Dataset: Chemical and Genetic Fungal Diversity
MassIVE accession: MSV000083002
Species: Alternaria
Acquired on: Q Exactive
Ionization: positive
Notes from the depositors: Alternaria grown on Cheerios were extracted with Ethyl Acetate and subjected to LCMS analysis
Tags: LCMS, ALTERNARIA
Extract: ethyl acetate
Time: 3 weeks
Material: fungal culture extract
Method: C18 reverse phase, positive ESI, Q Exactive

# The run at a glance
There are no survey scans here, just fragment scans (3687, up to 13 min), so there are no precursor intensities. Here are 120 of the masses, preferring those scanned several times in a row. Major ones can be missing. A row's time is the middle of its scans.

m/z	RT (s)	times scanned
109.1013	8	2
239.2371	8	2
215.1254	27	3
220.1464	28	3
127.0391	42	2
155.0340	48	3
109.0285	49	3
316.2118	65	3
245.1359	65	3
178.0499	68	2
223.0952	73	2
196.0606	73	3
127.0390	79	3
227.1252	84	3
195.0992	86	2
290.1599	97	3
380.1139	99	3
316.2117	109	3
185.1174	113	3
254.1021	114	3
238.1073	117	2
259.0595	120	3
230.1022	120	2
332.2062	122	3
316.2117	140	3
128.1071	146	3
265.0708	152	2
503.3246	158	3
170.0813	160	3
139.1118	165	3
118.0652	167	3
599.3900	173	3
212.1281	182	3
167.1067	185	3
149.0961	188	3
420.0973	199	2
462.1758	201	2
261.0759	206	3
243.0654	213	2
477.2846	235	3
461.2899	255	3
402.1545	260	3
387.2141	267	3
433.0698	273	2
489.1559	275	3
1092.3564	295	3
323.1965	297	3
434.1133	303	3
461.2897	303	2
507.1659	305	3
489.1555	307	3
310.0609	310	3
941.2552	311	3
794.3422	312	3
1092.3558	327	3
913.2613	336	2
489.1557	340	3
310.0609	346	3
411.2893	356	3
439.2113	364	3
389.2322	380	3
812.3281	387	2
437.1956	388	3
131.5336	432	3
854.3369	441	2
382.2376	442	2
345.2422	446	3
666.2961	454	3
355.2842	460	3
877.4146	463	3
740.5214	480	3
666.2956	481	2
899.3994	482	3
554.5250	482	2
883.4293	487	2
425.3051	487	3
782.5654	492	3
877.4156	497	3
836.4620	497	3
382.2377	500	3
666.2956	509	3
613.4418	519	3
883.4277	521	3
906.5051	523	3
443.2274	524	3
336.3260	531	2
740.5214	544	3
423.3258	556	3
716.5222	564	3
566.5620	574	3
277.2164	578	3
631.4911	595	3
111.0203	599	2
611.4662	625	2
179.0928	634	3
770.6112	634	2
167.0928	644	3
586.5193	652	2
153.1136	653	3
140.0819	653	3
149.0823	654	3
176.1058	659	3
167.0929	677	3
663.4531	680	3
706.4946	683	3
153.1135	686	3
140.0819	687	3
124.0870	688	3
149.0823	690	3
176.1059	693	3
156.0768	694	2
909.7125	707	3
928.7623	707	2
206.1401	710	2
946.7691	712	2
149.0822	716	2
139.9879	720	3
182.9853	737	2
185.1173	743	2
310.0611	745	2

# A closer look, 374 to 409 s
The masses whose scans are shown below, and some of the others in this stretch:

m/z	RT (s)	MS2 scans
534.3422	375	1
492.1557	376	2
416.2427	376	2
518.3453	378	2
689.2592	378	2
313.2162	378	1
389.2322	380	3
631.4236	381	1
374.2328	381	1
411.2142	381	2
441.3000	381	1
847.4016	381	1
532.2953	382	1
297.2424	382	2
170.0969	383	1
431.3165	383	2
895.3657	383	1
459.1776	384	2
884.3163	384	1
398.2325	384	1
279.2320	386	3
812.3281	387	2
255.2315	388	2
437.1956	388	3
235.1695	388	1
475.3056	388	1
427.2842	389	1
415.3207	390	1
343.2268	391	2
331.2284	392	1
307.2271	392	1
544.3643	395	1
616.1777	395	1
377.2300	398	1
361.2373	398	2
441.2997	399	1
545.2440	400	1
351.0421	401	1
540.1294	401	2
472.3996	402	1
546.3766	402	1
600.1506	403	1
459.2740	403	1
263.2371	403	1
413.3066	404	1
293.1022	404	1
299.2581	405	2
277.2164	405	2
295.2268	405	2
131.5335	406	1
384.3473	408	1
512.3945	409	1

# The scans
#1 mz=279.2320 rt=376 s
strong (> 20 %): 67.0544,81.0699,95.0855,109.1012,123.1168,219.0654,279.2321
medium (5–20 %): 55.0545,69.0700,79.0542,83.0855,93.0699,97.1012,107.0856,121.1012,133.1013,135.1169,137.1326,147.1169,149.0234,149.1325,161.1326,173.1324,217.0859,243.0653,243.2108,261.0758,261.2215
Ion formula C18H31O2+; adduct and structure open. Estimated probability 1.00.
Peak formulas, by exact mass: 55.0545 C4H7+; 67.0544 C5H7+; 69.0700 C5H9+; 79.0542 C6H7+; 81.0699 C6H9+ loss of C12H22O2; 83.0855 C6H11+ loss of C12H20O2; 93.0699 C7H9+ loss of C11H22O2; 95.0855 C7H11+ loss of C11H20O2; 97.1012 C7H13+ loss of C11H18O2; 107.0856 C8H11+ loss of C10H20O2; 109.1012 C8H13+ loss of C10H18O2; 121.1012 C9H13+ loss of C9H18O2; 123.1168 C9H15+ loss of C9H16O2; 133.1013 C10H13+ loss of C8H18O2; 135.1169 C10H15+ loss of C8H16O2; 137.1326 C10H17+ loss of C8H14O2; 147.1169 C11H15+ loss of C7H16O2; 149.1325 C11H17+ loss of C7H14O2; 161.1326 C12H17+ loss of C6H14O2; 243.2108 C18H27+ loss of 2 H2O; 261.2215 C18H29O+ loss of H2O; 279.2321 C18H31O2+ (precursor)

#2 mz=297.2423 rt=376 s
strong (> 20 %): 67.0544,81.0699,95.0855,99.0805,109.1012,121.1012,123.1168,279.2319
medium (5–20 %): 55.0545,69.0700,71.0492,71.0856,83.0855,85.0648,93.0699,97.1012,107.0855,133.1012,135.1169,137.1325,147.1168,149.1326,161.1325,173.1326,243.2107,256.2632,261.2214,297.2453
Ion formula C18H33O3+; adduct and structure open. Estimated probability 1.00.
Peak formulas, by exact mass: 55.0545 C4H7+; 67.0544 C5H7+; 69.0700 C5H9+; 71.0492 C4H7O+; 71.0856 C5H11+; 81.0699 C6H9+; 83.0855 C6H11+; 85.0648 C5H9O+; 93.0699 C7H9+; 95.0855 C7H11+; 97.1012 C7H13+; 99.0805 C6H11O+ loss of C12H22O2; 107.0855 C8H11+ loss of C10H22O3; 109.1012 C8H13+ loss of C10H20O3; 121.1012 C9H13+ loss of C9H20O3; 123.1168 C9H15+ loss of C9H18O3; 133.1012 C10H13+; 135.1169 C10H15+ loss of C8H18O3; 137.1325 C10H17+ loss of C8H16O3; 147.1168 C11H15+; 149.1326 C11H17+ loss of C7H16O3; 161.1325 C12H17+; 243.2107 C18H27+ loss of 3 H2O; 261.2214 C18H29O+ loss of 2 H2O; 279.2319 C18H31O2+ loss of H2O; 297.2453 C18H33O3+ (precursor)

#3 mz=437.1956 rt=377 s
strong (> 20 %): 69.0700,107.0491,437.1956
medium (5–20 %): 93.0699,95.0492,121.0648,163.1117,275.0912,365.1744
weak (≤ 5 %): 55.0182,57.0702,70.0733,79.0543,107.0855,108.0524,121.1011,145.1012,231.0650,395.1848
Best ion formula, uncertain: C26H29O6+. Estimated probability 0.56.
Peak formulas, by exact mass: 69.0700 C5H9+; 79.0543 C6H7+; 93.0699 C7H9+; 95.0492 C6H7O+; 107.0491 C7H7O+; 121.0648 C8H9O+; 121.1011 C9H13+; 163.1117 C11H15O+; 275.0912 C15H15O5+ loss of C11H14O; 365.1744 C23H25O4+ loss of C3H4O2; 437.1956 C26H29O6+ (precursor)

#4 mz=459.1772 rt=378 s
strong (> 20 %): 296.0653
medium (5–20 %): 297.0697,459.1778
Ion C26H28NaO6+, likely [M+Na]+ of C26H28O6; structure open. Estimated probability 0.86.
Peak formulas, by exact mass: 296.0653 C15H13NaO5+•; 459.1778 C26H28NaO6+ (precursor)

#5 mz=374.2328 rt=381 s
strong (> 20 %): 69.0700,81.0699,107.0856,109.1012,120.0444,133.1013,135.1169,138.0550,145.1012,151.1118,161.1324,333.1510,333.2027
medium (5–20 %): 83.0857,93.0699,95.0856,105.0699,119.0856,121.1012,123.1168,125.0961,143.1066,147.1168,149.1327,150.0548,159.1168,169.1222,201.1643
Ion C22H32NO4+, likely [M+H]+ of C22H31NO4; structure open. Estimated probability 0.89.
Peak formulas, by exact mass: 69.0700 C5H9+; 81.0699 C6H9+; 83.0857 C6H11+; 93.0699 C7H9+; 95.0856 C7H11+; 105.0699 C8H9+; 107.0856 C8H11+; 109.1012 C8H13+; 119.0856 C9H11+; 120.0444 C7H6NO+; 121.1012 C9H13+; 123.1168 C9H15+; 125.0961 C8H13O+; 133.1013 C10H13+; 135.1169 C10H15+; 138.0550 C7H8NO2+; 143.1066 C8H15O2+; 145.1012 C11H13+; 147.1168 C11H15+; 149.1327 C11H17+; 150.0548 C8H8NO2+; 151.1118 C10H15O+; 159.1168 C12H15+; 161.1324 C12H17+; 169.1222 C10H17O2+; 201.1643 C15H21+ loss of C7H11NO4

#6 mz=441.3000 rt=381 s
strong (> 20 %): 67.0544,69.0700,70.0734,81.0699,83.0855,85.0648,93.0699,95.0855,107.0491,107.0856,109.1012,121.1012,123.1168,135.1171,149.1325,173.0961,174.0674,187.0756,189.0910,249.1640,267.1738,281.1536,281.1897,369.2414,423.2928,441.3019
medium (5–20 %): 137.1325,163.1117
Ion formula C28H41O4+; adduct and structure open. Estimated probability 0.99.
Peak formulas, by exact mass: 67.0544 C5H7+; 69.0700 C5H9+; 81.0699 C6H9+; 83.0855 C6H11+; 85.0648 C5H9O+; 93.0699 C7H9+; 95.0855 C7H11+; 107.0491 C7H7O+; 107.0856 C8H11+; 109.1012 C8H13+; 121.1012 C9H13+; 123.1168 C9H15+; 135.1171 C10H15+; 137.1325 C10H17+; 149.1325 C11H17+; 163.1117 C11H15O+; 173.0961 C12H13O+; 174.0674 C11H10O2+•; 187.0756 C12H11O2+; 189.0910 C12H13O2+; 249.1640 C19H21+ loss of C9H20O4; 267.1738 C19H23O+ loss of C9H18O3; 281.1536 C19H21O2+ loss of C9H20O2; 281.1897 C20H25O+ loss of C8H16O3; 369.2414 C24H33O3+ loss of C4H8O; 441.3019 C28H41O4+ (precursor)

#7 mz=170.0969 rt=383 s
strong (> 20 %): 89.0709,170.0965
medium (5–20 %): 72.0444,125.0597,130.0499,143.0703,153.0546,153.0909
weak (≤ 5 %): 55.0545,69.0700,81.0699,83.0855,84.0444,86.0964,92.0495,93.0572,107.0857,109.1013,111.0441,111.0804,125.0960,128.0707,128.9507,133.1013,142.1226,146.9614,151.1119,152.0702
Best ion formula, uncertain: C12H12N+. This spectrum alone may not be enough to confirm it.

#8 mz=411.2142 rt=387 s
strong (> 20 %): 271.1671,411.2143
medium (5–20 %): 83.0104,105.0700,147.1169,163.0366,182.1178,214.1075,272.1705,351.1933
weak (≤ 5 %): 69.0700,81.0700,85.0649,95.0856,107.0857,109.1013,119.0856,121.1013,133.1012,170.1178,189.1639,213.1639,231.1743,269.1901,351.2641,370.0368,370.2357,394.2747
Ion C23H32NaO5+, likely [M+Na]+ of C23H32O5; structure open. Estimated probability 0.90.
Chance of each structure for C23H32O5 [M+Na]+: 0.11 Tricycloalternarene b, CC(=O)OCC(C)=CCCC(C)C1=CCC2(C)OC3=C(CC12)C(=O)C(O)CC3; 0.89 not listed
Peak formulas, by exact mass: 83.0104 C2H4NaO2+; 95.0856 C7H11+; 105.0700 C8H9+; 119.0856 C9H11+; 147.1169 C11H15+; 163.0366 C7H8NaO3+; 269.1901 C19H25O+ loss of C4H7NaO4; 271.1671 C16H24NaO2+ loss of C7H8O3; 351.1933 C21H28NaO3+ loss of C2H4O2; 411.2143 C23H32NaO5+ (precursor)

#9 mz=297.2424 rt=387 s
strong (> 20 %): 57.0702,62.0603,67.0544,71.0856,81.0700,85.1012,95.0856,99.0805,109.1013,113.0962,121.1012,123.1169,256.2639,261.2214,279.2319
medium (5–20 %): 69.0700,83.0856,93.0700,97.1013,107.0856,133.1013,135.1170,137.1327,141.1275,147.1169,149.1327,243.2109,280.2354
Ion formula C18H33O3+; adduct and structure open. Estimated probability 1.00.
Peak formulas, by exact mass: 57.0702 C4H9+; 67.0544 C5H7+; 69.0700 C5H9+; 71.0856 C5H11+; 81.0700 C6H9+; 83.0856 C6H11+; 85.1012 C6H13+; 93.0700 C7H9+; 95.0856 C7H11+; 97.1013 C7H13+; 99.0805 C6H11O+ loss of C12H22O2; 107.0856 C8H11+ loss of C10H22O3; 109.1013 C8H13+ loss of C10H20O3; 113.0962 C7H13O+ loss of C11H20O2; 121.1012 C9H13+ loss of C9H20O3; 123.1169 C9H15+ loss of C9H18O3; 133.1013 C10H13+; 135.1170 C10H15+ loss of C8H18O3; 137.1327 C10H17+ loss of C8H16O3; 141.1275 C9H17O+ loss of C9H16O2; 147.1169 C11H15+; 149.1327 C11H17+ loss of C7H16O3; 243.2109 C18H27+ loss of 3 H2O; 261.2214 C18H29O+ loss of 2 H2O; 279.2319 C18H31O2+ loss of H2O

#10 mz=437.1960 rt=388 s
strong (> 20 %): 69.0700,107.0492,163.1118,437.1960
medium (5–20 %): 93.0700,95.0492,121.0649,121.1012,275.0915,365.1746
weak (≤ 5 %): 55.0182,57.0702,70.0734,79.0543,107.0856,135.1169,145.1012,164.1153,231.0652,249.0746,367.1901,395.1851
Comes out with scan 4, and together they fit one molecule, C26H28O6, as [M+Na]+ there and [M+H]+ here. So this ion is probably C26H29O6+.
Peak formulas, by exact mass: 69.0700 C5H9+; 79.0543 C6H7+; 93.0700 C7H9+; 95.0492 C6H7O+; 107.0492 C7H7O+; 107.0856 C8H11+; 121.0649 C8H9O+; 121.1012 C9H13+; 145.1012 C11H13+; 163.1118 C11H15O+; 275.0915 C15H15O5+ loss of C11H14O; 365.1746 C23H25O4+ loss of C3H4O2; 437.1960 C26H29O6+ (precursor)

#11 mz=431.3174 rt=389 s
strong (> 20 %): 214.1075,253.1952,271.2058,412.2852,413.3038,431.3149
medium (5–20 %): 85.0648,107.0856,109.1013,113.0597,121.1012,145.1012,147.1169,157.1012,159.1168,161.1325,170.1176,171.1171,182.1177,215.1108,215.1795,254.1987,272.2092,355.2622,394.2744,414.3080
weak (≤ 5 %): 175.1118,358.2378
Ion C27H43O4+, likely [M+H]+ of C27H42O4; structure open. Estimated probability 0.96. Class: Steroids and steroid derivatives.
Peak formulas, by exact mass: 85.0648 C5H9O+; 107.0856 C8H11+; 109.1013 C8H13+; 113.0597 C6H9O2+; 121.1012 C9H13+; 145.1012 C11H13+; 147.1169 C11H15+; 157.1012 C12H13+; 159.1168 C12H15+; 161.1325 C12H17+; 171.1171 C13H15+; 175.1118 C12H15O+; 215.1795 C16H23+; 253.1952 C19H25+ loss of C8H18O4; 271.2058 C19H27O+ loss of C8H16O3; 355.2622 C24H35O2+ loss of C3H8O2; 413.3038 C27H41O3+ loss of H2O; 431.3149 C27H43O4+ (precursor)

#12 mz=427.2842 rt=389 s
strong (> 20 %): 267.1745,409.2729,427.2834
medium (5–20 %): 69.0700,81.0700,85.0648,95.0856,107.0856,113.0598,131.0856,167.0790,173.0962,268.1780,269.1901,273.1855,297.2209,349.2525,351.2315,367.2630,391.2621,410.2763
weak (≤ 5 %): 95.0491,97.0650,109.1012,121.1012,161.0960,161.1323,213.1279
Ion formula C27H39O4+; adduct and structure open. Estimated probability 0.99. Class: Steroids and steroid derivatives.
Peak formulas, by exact mass: 69.0700 C5H9+; 81.0700 C6H9+; 85.0648 C5H9O+; 95.0856 C7H11+; 97.0650 C6H9O+; 107.0856 C8H11+; 109.1012 C8H13+; 113.0598 C6H9O2+; 121.1012 C9H13+; 131.0856 C10H11+; 161.0960 C11H13O+; 173.0962 C12H13O+; 213.1279 C15H17O+; 267.1745 C19H23O+ loss of C8H16O3; 269.1901 C19H25O+ loss of C8H14O3; 273.1855 C18H25O2+ loss of C9H14O2; 297.2209 C21H29O+ loss of C6H10O3; 349.2525 C25H33O+ loss of C2H6O3; 351.2315 C24H31O2+ loss of C3H8O2; 367.2630 C25H35O2+ loss of C2H4O2; 391.2621 C27H35O2+ loss of 2 H2O; 409.2729 C27H37O3+ loss of H2O; 427.2834 C27H39O4+ (precursor)

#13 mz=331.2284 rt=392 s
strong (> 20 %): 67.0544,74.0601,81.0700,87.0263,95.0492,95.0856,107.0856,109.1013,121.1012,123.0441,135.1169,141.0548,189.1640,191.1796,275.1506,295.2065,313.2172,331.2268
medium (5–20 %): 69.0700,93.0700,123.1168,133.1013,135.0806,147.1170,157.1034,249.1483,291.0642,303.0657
Ion formula C21H31O3+; adduct and structure open. Estimated probability 1.00. Class: Prenol lipids.
Peak formulas, by exact mass: 67.0544 C5H7+; 69.0700 C5H9+; 81.0700 C6H9+; 93.0700 C7H9+; 95.0492 C6H7O+; 95.0856 C7H11+; 107.0856 C8H11+; 109.1013 C8H13+; 121.1012 C9H13+; 123.0441 C7H7O2+; 123.1168 C9H15+; 133.1013 C10H13+ loss of C11H18O3; 135.0806 C9H11O+ loss of C12H20O2; 135.1169 C10H15+ loss of C11H16O3; 141.0548 C7H9O3+ loss of C14H22; 147.1170 C11H15+ loss of C10H16O3; 189.1640 C14H21+ loss of C7H10O3; 191.1796 C14H23+ loss of C7H8O3; 249.1483 C15H21O3+ loss of C6H10; 295.2065 C21H27O+ loss of 2 H2O; 313.2172 C21H29O2+ loss of H2O; 331.2268 C21H31O3+ (precursor)

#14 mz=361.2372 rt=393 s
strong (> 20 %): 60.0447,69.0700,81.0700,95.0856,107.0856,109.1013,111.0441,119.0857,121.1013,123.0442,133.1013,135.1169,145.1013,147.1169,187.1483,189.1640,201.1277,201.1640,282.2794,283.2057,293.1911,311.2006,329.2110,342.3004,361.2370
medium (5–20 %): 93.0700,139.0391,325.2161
Ion formula C22H33O4+; adduct and structure open. Estimated probability 1.00. Class: Prenol lipids.
Peak formulas, by exact mass: 69.0700 C5H9+; 81.0700 C6H9+; 93.0700 C7H9+; 95.0856 C7H11+; 107.0856 C8H11+; 109.1013 C8H13+; 111.0441 C6H7O2+; 119.0857 C9H11+; 121.1013 C9H13+; 123.0442 C7H7O2+; 133.1013 C10H13+; 135.1169 C10H15+; 139.0391 C7H7O3+; 145.1013 C11H13+; 147.1169 C11H15+; 187.1483 C14H19+ loss of C8H14O4; 189.1640 C14H21+ loss of C8H12O4; 201.1277 C14H17O+ loss of C8H16O3; 201.1640 C15H21+ loss of C7H12O4; 283.2057 C20H27O+ loss of C2H6O3; 293.1911 C21H25O+; 311.2006 C21H27O2+; 325.2161 C22H29O2+ loss of 2 H2O; 329.2110 C21H29O3+ loss of CH4O; 361.2370 C22H33O4+ (precursor)

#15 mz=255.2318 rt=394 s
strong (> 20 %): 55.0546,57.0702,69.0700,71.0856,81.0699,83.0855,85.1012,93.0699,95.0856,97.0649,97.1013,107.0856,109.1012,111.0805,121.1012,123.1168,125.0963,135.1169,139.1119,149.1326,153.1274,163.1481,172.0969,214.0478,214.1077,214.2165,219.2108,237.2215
Ion formula C16H31O2+; adduct and structure open. Estimated probability 1.00. Class: Fatty Acyls.
Peak formulas, by exact mass: 55.0546 C4H7+; 57.0702 C4H9+ loss of C12H22O2; 69.0700 C5H9+ loss of C11H22O2; 71.0856 C5H11+ loss of C11H20O2; 81.0699 C6H9+ loss of C10H22O2; 83.0855 C6H11+ loss of C10H20O2; 85.1012 C6H13+ loss of C10H18O2; 93.0699 C7H9+; 95.0856 C7H11+ loss of C9H20O2; 97.0649 C6H9O+ loss of C10H22O; 97.1013 C7H13+ loss of C9H18O2; 107.0856 C8H11+; 109.1012 C8H13+ loss of C8H18O2; 111.0805 C7H11O+ loss of C9H20O; 121.1012 C9H13+; 123.1168 C9H15+ loss of C7H16O2; 125.0963 C8H13O+ loss of C8H18O; 135.1169 C10H15+; 139.1119 C9H15O+ loss of C7H16O; 153.1274 C10H17O+ loss of C6H14O; 219.2108 C16H27+ loss of 2 H2O; 237.2215 C16H29O+ loss of H2O

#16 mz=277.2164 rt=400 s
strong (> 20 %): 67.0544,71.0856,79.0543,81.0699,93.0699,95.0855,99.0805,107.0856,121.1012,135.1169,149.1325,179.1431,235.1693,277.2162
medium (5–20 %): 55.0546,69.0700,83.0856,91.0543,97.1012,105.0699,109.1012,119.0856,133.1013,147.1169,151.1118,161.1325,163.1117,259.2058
Ion formula C18H29O2+; adduct and structure open. Estimated probability 1.00.
Peak formulas, by exact mass: 55.0546 C4H7+; 67.0544 C5H7+; 69.0700 C5H9+; 71.0856 C5H11+; 79.0543 C6H7+ loss of C12H22O2; 81.0699 C6H9+ loss of C12H20O2; 83.0856 C6H11+ loss of C12H18O2; 91.0543 C7H7+ loss of C11H22O2; 93.0699 C7H9+ loss of C11H20O2; 95.0855 C7H11+ loss of C11H18O2; 97.1012 C7H13+ loss of C11H16O2; 99.0805 C6H11O+ loss of C12H18O; 105.0699 C8H9+ loss of C10H20O2; 107.0856 C8H11+ loss of C10H18O2; 109.1012 C8H13+ loss of C10H16O2; 119.0856 C9H11+ loss of C9H18O2; 121.1012 C9H13+ loss of C9H16O2; 133.1013 C10H13+ loss of C8H16O2; 135.1169 C10H15+ loss of C8H14O2; 147.1169 C11H15+ loss of C7H14O2; 149.1325 C11H17+ loss of C7H12O2; 151.1118 C10H15O+ loss of C8H14O; 161.1325 C12H17+ loss of C6H12O2; 163.1117 C11H15O+ loss of C7H14O; 179.1431 C12H19O+ loss of C6H10O; 235.1693 C15H23O2+ loss of C3H6; 259.2058 C18H27O+ loss of H2O; 277.2162 C18H29O2+ (precursor)

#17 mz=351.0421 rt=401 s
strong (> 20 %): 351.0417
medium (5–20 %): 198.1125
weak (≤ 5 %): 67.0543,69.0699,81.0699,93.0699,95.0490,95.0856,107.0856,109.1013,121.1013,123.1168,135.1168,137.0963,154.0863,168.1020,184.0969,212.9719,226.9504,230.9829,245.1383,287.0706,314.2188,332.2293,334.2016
Small ions: 137.0963 C9H13O+, 135.1168 C10H15+, 123.1168 C9H15+, 121.1013 C9H13+, 109.1013 C8H13+, 107.0856 C8H11+, 95.0856 C7H11+, 95.0490 C6H7O+, 93.0699 C7H9+, 81.0699 C6H9+, 69.0699 C5H9+, 67.0543 C5H7+.

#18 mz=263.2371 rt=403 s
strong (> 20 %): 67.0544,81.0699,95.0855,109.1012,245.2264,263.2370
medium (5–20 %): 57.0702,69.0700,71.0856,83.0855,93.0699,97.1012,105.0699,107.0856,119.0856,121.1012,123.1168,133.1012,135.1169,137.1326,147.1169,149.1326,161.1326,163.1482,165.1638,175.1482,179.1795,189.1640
Ion formula C18H31O+; adduct and structure open. Estimated probability 1.00. Class: Fatty Acyls.
Peak formulas, by exact mass: 57.0702 C4H9+; 67.0544 C5H7+ loss of C13H24O; 69.0700 C5H9+ loss of C13H22O; 71.0856 C5H11+ loss of C13H20O; 81.0699 C6H9+ loss of C12H22O; 83.0855 C6H11+ loss of C12H20O; 93.0699 C7H9+ loss of C11H22O; 95.0855 C7H11+ loss of C11H20O; 97.1012 C7H13+ loss of C11H18O; 105.0699 C8H9+ loss of C10H22O; 107.0856 C8H11+ loss of C10H20O; 109.1012 C8H13+ loss of C10H18O; 119.0856 C9H11+ loss of C9H20O; 121.1012 C9H13+ loss of C9H18O; 123.1168 C9H15+ loss of C9H16O; 133.1012 C10H13+ loss of C8H18O; 135.1169 C10H15+ loss of C8H16O; 137.1326 C10H17+ loss of C8H14O; 147.1169 C11H15+ loss of C7H16O; 149.1326 C11H17+ loss of C7H14O; 161.1326 C12H17+ loss of C6H14O; 163.1482 C12H19+ loss of C6H12O; 165.1638 C12H21+ loss of C6H10O; 175.1482 C13H19+ loss of C5H12O; 179.1795 C13H23+ loss of C5H8O; 189.1640 C14H21+ loss of C4H10O; 245.2264 C18H29+ loss of H2O; 263.2370 C18H31O+ (precursor)

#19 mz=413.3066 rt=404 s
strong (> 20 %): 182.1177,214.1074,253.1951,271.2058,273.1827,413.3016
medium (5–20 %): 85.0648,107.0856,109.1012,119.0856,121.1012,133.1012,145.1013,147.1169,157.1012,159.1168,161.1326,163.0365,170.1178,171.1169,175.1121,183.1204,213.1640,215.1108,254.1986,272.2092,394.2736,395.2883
Ion formula C27H41O3+; adduct and structure open. Estimated probability 0.99. Class: Steroids and steroid derivatives.
Peak formulas, by exact mass: 85.0648 C5H9O+; 107.0856 C8H11+; 109.1012 C8H13+; 119.0856 C9H11+; 121.1012 C9H13+; 133.1012 C10H13+; 145.1013 C11H13+; 147.1169 C11H15+; 157.1012 C12H13+; 159.1168 C12H15+; 161.1326 C12H17+; 171.1169 C13H15+; 175.1121 C12H15O+; 213.1640 C16H21+; 253.1951 C19H25+ loss of C8H16O3; 271.2058 C19H27O+ loss of C8H14O2; 413.3016 C27H41O3+ (precursor)

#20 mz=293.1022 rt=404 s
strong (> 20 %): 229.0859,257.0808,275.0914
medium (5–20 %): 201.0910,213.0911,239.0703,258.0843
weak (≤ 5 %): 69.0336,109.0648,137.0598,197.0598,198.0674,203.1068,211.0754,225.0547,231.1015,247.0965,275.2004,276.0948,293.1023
[M+H]+, C15H16O6, COc1cc(O)c2c(c1)C1=CC(O)C(O)CC1(C)OC2=O, Altenuene [level 2] Isomers are not excluded. Belongs to Benzopyrans.
Peak formulas, by exact mass: 69.0336 C4H5O+; 197.0598 C13H9O2+; 201.0910 C13H13O2+ loss of C2H4O4; 203.1068 C13H15O2+ loss of C2H2O4; 211.0754 C14H11O2+; 213.0911 C14H13O2+ loss of CH4O4; 225.0547 C14H9O3+; 229.0859 C14H13O3+ loss of CH2O2 + H2O; 231.1015 C14H15O3+ loss of CH2O3; 239.0703 C15H11O3+ loss of 3 H2O; 257.0808 C15H13O4+ loss of 2 H2O; 275.0914 C15H15O5+ loss of H2O; 293.1023 C15H17O6+ (precursor)

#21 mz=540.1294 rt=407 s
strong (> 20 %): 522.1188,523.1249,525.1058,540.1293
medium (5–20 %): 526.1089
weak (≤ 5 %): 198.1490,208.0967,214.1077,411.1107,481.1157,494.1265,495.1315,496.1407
Ion formula C30H22NO9+; adduct and structure open. Estimated probability 0.94. Class: Isoquinolines and derivatives.
Peak formulas, by exact mass: 522.1188 C30H20NO8+ loss of H2O; 525.1058 C29H19NO9+•; 540.1293 C30H22NO9+ (precursor)

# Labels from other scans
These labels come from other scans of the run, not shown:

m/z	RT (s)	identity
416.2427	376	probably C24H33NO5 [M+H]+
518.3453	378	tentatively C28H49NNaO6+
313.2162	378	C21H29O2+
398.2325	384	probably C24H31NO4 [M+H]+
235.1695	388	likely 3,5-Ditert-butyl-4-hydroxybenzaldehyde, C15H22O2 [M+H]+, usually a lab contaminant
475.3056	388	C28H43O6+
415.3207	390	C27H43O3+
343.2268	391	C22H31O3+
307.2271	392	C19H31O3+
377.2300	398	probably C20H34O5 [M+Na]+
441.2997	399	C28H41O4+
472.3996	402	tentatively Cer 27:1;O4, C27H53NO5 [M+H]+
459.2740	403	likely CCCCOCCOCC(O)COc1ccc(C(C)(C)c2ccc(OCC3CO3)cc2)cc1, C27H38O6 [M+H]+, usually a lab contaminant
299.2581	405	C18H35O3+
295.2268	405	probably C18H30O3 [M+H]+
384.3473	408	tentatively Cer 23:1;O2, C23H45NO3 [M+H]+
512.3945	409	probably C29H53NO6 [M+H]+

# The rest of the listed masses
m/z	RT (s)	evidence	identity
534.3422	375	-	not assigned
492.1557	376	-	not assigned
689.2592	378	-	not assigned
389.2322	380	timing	probably [M+H]+ of the molecule that gives 411.2142 (C23H32O5)
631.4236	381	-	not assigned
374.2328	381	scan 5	probably C22H31NO4 [M+H]+
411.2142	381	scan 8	probably C23H32O5 [M+Na]+
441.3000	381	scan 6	C28H41O4+
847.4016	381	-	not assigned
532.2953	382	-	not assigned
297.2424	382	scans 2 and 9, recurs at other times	C18H33O3+ (perhaps background, or a peak's tail)
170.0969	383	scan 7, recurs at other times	tentatively C12H12N+ (perhaps background, or a peak's tail)
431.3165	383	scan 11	probably C27H42O4 [M+H]+
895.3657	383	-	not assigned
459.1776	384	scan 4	probably C26H28O6 [M+Na]+
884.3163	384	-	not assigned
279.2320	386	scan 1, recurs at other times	C18H31O2+ (perhaps background, or a peak's tail)
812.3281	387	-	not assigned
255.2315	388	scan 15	C16H31O2+
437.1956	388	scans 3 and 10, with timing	probably [M+H]+ of the molecule that gives 459.1776 (C26H28O6)
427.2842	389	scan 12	C27H39O4+
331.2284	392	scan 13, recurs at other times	C21H31O3+ (perhaps background, or a peak's tail)
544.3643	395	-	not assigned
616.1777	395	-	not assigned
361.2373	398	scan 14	C22H33O4+
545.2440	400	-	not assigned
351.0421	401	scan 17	not assigned
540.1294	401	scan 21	C30H22NO9+
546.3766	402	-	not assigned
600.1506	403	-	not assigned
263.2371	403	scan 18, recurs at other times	C18H31O+ (perhaps background, or a peak's tail)
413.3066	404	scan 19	C27H41O3+
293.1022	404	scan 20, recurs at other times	putatively Altenuene, C15H16O6 [M+H]+ (perhaps background, or a peak's tail)
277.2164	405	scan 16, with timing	probably [M+H-H2O]+ of the molecule that gives 295.2268 (C18H30O3)
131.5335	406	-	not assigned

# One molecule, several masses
- At 381 s, 2 masses probably come from one molecule, C23H32O5: 411.2142 [M+Na]+ and 389.2322 [M+H]+.
- At 384 s, 2 masses probably come from one molecule, C26H28O6: 459.1776 [M+Na]+ and 437.1956 [M+H]+.
- At 405 s, 2 masses probably come from one molecule, C18H30O3: 295.2268 [M+H]+ and 277.2164 [M+H-H2O]+.